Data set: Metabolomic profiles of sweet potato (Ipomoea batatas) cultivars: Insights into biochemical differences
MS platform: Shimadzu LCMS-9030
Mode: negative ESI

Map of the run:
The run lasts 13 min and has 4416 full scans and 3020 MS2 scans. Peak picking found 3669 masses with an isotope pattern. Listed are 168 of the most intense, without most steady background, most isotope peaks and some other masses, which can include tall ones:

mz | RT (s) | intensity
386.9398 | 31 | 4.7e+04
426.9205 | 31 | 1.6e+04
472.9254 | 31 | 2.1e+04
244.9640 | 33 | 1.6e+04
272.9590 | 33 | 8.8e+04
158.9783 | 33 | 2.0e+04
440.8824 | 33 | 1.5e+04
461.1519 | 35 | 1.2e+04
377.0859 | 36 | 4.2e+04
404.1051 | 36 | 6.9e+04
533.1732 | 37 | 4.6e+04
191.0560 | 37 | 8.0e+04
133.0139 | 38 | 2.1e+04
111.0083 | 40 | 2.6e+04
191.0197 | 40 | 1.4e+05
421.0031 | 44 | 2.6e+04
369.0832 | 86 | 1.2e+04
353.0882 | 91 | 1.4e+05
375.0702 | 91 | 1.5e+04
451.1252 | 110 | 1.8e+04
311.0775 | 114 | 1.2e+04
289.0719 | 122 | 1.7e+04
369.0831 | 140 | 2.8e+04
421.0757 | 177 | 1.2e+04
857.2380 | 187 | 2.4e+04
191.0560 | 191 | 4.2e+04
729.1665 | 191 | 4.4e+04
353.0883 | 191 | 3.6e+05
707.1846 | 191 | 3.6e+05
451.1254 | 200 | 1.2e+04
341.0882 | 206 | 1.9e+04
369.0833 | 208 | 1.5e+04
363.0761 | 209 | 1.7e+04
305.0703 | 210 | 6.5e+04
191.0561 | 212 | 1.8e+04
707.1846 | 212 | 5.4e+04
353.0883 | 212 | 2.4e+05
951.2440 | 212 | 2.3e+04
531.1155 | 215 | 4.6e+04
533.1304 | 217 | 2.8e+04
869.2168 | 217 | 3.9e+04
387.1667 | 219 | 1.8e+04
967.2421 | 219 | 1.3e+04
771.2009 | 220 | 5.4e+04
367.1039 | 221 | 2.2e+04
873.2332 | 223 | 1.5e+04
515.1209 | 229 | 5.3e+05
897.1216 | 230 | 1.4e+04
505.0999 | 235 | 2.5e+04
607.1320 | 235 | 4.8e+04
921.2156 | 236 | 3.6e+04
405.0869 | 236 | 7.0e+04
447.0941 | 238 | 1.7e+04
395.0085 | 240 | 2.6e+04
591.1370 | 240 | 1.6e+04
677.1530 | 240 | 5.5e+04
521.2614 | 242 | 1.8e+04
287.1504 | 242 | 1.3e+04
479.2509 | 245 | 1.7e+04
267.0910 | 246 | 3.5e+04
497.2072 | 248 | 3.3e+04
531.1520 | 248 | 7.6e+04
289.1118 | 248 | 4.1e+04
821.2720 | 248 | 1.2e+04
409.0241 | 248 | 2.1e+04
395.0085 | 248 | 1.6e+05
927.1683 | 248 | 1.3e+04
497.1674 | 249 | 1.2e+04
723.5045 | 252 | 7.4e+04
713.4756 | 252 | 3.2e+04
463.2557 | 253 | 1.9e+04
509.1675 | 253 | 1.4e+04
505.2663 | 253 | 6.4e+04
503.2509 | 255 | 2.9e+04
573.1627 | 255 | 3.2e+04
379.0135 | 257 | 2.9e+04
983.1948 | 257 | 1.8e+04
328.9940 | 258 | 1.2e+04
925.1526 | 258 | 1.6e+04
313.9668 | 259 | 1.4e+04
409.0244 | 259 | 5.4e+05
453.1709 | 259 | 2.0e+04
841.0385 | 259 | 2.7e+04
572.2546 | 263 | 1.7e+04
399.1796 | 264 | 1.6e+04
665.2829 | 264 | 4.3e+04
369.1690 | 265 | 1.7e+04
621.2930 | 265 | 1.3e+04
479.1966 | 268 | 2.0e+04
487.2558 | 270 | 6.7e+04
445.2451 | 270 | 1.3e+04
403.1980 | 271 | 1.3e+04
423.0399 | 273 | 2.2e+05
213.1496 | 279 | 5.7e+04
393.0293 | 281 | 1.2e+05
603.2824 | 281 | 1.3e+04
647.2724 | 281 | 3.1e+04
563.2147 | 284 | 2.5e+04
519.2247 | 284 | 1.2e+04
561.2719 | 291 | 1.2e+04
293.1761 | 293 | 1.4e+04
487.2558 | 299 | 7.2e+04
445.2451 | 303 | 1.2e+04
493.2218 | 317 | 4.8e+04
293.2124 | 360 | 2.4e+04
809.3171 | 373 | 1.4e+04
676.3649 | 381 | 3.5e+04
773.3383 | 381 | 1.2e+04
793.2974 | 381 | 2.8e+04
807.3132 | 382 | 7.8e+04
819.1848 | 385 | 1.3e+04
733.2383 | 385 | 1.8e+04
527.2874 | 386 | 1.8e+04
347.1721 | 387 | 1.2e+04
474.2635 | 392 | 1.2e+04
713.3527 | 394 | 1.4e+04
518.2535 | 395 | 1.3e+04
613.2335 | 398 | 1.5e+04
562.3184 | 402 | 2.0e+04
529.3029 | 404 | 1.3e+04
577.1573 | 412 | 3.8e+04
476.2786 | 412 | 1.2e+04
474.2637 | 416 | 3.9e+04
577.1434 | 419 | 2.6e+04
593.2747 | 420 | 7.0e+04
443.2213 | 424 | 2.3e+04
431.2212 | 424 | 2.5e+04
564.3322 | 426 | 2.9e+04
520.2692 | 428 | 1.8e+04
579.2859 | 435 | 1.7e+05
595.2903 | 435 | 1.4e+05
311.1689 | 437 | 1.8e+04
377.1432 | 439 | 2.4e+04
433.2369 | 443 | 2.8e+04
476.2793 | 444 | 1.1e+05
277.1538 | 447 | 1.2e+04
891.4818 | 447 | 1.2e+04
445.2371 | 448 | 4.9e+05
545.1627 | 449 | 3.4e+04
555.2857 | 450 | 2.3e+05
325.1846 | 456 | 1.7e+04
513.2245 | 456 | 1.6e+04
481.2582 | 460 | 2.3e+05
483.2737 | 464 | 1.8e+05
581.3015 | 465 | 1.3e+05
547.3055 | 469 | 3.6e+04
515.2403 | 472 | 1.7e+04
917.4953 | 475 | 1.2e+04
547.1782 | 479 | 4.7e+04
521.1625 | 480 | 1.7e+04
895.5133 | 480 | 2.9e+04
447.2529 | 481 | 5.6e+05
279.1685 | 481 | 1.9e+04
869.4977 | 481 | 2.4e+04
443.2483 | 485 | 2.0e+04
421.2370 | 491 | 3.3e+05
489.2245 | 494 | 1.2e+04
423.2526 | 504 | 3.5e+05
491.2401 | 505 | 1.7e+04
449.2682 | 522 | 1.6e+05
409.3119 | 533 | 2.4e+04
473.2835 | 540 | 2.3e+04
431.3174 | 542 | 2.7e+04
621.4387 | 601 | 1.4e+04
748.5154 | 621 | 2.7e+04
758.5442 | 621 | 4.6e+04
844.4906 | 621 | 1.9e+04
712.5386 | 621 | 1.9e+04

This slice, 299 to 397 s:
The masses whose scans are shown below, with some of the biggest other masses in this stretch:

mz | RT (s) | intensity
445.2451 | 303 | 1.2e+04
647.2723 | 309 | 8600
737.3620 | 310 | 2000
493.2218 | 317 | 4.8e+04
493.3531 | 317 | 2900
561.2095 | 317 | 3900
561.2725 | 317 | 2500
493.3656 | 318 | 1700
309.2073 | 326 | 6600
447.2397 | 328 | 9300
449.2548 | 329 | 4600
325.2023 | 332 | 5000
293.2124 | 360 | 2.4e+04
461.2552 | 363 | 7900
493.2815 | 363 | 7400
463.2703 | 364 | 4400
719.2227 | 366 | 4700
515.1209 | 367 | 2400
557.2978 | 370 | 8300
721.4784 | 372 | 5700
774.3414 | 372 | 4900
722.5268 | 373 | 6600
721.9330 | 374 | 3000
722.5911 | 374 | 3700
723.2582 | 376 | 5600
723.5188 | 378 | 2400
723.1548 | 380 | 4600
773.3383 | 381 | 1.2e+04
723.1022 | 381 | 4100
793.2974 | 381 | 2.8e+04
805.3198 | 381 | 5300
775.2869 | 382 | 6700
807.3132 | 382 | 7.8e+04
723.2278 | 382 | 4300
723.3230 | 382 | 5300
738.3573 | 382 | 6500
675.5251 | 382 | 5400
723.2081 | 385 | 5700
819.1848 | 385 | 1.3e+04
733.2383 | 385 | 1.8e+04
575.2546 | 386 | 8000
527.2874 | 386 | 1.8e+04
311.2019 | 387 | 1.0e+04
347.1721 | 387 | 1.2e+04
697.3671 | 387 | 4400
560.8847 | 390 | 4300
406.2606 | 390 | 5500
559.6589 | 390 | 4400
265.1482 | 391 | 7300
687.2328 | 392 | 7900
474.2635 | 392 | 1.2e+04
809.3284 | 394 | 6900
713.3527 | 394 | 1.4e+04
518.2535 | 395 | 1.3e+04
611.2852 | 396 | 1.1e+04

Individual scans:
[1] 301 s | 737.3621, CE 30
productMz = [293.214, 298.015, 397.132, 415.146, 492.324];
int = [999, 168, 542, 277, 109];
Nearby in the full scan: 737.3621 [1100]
Ranked ion formulas (unconfirmed): C47H49N2O6- 0.19. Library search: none.

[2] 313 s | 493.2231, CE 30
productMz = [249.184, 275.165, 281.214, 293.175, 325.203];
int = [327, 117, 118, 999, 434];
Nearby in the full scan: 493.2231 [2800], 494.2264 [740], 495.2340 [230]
Ranked ion formulas (unconfirmed): C23H34N4O6P- 0.12. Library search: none.

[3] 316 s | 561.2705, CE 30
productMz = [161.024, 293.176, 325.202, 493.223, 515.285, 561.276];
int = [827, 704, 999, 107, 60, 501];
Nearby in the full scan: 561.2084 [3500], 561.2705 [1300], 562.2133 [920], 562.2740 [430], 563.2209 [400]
Ranked ion formulas (unconfirmed): C30H41O10- 0.50. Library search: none. The spectrum may be mixed.

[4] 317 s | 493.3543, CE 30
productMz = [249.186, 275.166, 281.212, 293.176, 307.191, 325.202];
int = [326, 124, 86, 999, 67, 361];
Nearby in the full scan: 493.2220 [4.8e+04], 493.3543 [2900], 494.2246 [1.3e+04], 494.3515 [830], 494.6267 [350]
Ranked ion formulas (unconfirmed): C29H49O6- 0.93. Top candidate: [M-H]- of C29H50O6. Assuming C29H49O6-: assigned product ions: 325.202 C18H29O5-, 307.191 C18H27O4-, 293.176 C17H25O4-, 281.212 C17H29O3-, 275.166 C17H23O3-, 249.186 C16H25O2-. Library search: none. The spectrum may be mixed.

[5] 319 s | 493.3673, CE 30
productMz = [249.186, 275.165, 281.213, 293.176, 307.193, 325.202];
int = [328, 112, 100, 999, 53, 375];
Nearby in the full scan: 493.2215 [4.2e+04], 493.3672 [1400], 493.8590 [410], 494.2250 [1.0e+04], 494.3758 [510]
Ranked ion formulas (unconfirmed): C28H49N2O5- 0.27. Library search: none. The spectrum may be mixed.

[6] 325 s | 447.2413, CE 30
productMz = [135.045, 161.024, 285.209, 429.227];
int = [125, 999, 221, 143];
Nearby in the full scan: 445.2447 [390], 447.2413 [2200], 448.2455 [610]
Ion formula C25H35O7-; adduct and structure open. This scan alone may not settle the call.
Peak assignments:
  135.045 C8H7O2-
  161.024 C9H5O3-
  429.227 C25H33O6- loss of H2O

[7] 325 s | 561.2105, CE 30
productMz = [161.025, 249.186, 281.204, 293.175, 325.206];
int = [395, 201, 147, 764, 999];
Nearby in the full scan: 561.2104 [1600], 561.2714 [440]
Ranked ion formulas (unconfirmed): C28H37N2O6S2- 0.24. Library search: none.

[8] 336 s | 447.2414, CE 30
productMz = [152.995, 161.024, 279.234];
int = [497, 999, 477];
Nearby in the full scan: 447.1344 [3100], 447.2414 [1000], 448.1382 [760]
Ion C25H35O7-, likely [M-H]- of C25H36O7; structure open. This scan alone may not settle the call. The spectrum may be mixed.
Peak assignments:
  161.024 C9H5O3-
  279.234 C18H31O2-

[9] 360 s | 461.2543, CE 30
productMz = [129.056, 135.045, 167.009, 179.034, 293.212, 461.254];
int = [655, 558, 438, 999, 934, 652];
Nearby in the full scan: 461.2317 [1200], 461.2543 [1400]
Ion formula C26H37O7-; adduct and structure open. This scan alone may not settle the call.
Peak assignments:
  129.056 C6H9O3-
  135.045 C8H7O2-
  179.034 C9H7O4-
  293.212 C18H29O3-
  461.254 C26H37O7- (precursor)
Chance of each structure for C26H38O7 [M-H]-:
  COC(=O)C1C(=O)C(C)=C2OC3(CC2(C)C1CO)C(C)CCC1C(C)(C)OC(=O)CCC13C: 0.11
  Asnovolin B, COC(=O)C1C(=O)C(C)=C2OC3(CC2(CO)C1C)C(C)CCC1C(C)(C)OC(=O)CCC13C: 0.04
  not listed: 0.85

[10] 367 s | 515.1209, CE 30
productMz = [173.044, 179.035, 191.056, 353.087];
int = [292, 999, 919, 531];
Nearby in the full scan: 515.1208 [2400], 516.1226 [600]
Tentatively 3,4-di-O-caffeoylquinic acid, O=C(C=Cc1ccc(O)c(O)c1)OC1CC(O)(C(=O)O)CC(O)C1OC(=O)C=Cc1ccc(O)c(O)c1 (C25H24O12, [M-H]-). Likely class: Organooxygen compounds.
Peak assignments:
  173.044 C7H9O5-
  179.035 C9H7O4-
  191.056 C7H11O6-
  353.087 C16H17O9-
Chance of each structure for C25H24O12 [M-H]-:
  3,4-di-O-caffeoylquinic acid, O=C(C=Cc1ccc(O)c(O)c1)OC1CC(O)(C(=O)O)CC(O)C1OC(=O)C=Cc1ccc(O)c(O)c1: 0.70
  Isochlorogenic acid A, O=C(C=Cc1ccc(O)c(O)c1)OC1CC(O)(C(=O)O)CC(OC(=O)C=Cc2ccc(O)c(O)c2)C1O: 0.05
  not listed: 0.25

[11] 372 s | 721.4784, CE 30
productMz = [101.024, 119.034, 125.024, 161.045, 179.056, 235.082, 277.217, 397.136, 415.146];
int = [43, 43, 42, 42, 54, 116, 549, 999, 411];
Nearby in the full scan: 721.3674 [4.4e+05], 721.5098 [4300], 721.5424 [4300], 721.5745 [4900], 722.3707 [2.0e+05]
Ranked ion formulas (unconfirmed): C36H70N2O10P- 0.22. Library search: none. The spectrum may be mixed.

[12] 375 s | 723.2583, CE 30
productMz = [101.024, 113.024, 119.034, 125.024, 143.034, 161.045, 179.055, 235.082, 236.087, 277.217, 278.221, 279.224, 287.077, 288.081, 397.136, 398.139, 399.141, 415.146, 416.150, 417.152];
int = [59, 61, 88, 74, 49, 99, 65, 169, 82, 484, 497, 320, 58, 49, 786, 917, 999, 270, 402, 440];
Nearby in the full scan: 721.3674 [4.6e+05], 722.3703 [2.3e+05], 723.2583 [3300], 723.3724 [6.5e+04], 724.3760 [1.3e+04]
Small ions: 125.024 C6H5O3-, 113.024 C5H5O3-, 101.024 C4H5O3-. Formula: undetermined. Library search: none. The spectrum may be mixed.

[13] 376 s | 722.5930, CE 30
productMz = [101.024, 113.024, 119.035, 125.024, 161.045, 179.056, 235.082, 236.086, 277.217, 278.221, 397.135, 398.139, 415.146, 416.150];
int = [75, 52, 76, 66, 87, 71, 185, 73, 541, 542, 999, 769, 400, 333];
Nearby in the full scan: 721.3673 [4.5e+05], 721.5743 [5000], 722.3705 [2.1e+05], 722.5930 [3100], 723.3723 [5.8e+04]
Small ions: 113.024 C5H5O3-, 101.024 C4H5O3-. Formula: undetermined. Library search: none. The spectrum may be mixed.

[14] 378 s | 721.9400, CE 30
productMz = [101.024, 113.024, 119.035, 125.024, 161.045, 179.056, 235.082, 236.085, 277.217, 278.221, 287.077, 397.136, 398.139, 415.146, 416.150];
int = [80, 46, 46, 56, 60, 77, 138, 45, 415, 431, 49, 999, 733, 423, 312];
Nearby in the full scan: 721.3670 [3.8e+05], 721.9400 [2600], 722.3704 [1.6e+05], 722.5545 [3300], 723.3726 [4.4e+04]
Small ions: 125.024 C6H5O3-, 101.024 C4H5O3-. Formula: undetermined. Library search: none. The spectrum may be mixed.

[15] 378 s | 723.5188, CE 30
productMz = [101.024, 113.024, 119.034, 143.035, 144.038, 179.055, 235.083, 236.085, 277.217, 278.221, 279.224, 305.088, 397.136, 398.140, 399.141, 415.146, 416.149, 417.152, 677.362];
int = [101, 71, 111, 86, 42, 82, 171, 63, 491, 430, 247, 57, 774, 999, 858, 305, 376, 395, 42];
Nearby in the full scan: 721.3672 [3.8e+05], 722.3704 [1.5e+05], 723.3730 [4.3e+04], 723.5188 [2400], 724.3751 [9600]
Small ions: 113.024 C5H5O3-, 101.024 C4H5O3-. Formula: undetermined. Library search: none. The spectrum may be mixed.

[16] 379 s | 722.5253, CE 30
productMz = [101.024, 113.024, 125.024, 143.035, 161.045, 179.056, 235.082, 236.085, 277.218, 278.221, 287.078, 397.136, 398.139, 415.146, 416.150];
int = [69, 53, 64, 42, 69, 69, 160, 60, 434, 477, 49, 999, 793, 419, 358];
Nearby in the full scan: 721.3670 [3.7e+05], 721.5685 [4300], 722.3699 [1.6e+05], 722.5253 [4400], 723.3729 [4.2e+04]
Small ions: 125.024 C6H5O3-, 113.024 C5H5O3-, 101.024 C4H5O3-. Formula: undetermined. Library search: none. The spectrum may be mixed.

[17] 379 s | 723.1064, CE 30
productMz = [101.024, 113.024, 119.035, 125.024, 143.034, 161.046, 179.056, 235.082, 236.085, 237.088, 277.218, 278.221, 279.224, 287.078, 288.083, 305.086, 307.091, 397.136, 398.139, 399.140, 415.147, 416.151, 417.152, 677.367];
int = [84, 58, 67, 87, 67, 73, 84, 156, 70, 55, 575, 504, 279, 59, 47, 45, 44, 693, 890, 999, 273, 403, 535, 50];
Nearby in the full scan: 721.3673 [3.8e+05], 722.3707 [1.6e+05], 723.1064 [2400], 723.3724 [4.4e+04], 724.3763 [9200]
Small ions: 113.024 C5H5O3-, 101.024 C4H5O3-. Formula: undetermined. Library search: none. The spectrum may be mixed.

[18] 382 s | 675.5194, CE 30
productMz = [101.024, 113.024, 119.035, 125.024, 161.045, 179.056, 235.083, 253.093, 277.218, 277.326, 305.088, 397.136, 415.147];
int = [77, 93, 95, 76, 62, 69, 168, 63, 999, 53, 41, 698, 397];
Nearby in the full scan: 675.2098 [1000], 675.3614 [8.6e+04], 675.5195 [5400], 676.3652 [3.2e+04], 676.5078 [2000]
Small ions: 125.024 C6H5O3-, 119.035 C4H7O4-, 113.024 C5H5O3-, 101.024 C4H5O3-. Formula: undetermined. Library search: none. The spectrum may be mixed.

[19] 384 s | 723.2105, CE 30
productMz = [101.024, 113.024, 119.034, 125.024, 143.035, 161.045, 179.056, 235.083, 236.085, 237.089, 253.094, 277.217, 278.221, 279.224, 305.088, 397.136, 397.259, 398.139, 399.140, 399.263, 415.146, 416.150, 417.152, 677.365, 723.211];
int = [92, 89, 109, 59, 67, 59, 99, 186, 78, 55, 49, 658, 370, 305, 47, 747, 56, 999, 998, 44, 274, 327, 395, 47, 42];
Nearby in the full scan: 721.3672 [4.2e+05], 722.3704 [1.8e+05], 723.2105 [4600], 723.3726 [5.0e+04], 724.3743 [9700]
Small ions: 125.024 C6H5O3-, 113.024 C5H5O3-, 101.024 C4H5O3-. Formula: undetermined. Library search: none. The spectrum may be mixed.

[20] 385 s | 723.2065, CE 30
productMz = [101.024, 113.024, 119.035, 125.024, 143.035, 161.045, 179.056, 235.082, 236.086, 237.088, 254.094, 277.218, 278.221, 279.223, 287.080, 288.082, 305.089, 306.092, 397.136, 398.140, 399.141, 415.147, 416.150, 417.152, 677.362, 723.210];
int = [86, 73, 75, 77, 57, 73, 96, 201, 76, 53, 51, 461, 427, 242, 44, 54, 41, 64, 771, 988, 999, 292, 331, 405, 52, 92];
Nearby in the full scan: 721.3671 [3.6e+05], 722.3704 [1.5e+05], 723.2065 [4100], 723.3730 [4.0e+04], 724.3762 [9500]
Small ions: 113.024 C5H5O3-, 101.024 C4H5O3-. Ranked ion formulas (unconfirmed): C35H35N2O15- 0.14. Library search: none. The spectrum may be mixed.

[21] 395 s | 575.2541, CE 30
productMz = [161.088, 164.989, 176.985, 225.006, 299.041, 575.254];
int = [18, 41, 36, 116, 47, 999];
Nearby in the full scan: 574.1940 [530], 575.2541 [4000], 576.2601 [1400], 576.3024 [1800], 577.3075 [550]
Best ion formula, uncertain: C27H43O11S-.
Peak assignments:
  176.985 C5H5O5S-
  225.006 C6H9O7S-
  299.041 C12H11O9-
  575.254 C27H43O11S- (precursor)

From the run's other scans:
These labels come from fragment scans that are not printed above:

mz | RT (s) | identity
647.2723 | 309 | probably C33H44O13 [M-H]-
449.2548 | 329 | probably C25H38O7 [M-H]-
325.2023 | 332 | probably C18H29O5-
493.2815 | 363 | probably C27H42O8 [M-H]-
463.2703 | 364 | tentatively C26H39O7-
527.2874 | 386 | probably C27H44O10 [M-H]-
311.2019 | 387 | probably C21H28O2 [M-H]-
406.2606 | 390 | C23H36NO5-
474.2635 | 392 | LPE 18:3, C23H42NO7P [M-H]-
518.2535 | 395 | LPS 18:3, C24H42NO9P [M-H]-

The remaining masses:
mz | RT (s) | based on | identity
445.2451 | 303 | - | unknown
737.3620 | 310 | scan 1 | unknown
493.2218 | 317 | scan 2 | unknown
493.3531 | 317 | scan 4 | unknown
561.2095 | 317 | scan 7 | unknown
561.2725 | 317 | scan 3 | unknown
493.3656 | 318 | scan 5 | unknown
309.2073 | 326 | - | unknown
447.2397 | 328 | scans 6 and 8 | probably C25H36O7 [M-H]- (the spectrum may be mixed)
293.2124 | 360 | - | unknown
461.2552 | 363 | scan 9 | probably C26H37O7-
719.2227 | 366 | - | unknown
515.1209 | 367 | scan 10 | tentatively 3,4-di-O-caffeoylquinic acid, C25H24O12 [M-H]-
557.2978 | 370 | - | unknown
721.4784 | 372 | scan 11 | unknown
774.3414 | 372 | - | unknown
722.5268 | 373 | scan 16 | unknown
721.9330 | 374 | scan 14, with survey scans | probably an isotope peak of 721.6071
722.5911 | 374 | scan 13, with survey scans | probably an isotope peak of 722.0925
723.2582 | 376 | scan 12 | unknown
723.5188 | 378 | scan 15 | unknown
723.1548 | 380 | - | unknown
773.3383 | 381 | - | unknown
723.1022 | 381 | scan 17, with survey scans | probably an isotope peak of 722.7796
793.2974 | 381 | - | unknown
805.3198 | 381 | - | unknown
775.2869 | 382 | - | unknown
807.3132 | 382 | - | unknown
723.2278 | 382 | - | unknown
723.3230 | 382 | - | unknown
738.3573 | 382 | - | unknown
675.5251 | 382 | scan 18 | unknown
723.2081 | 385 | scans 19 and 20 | unknown
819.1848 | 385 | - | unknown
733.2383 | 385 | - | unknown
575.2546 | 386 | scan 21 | tentatively C27H43O11S-
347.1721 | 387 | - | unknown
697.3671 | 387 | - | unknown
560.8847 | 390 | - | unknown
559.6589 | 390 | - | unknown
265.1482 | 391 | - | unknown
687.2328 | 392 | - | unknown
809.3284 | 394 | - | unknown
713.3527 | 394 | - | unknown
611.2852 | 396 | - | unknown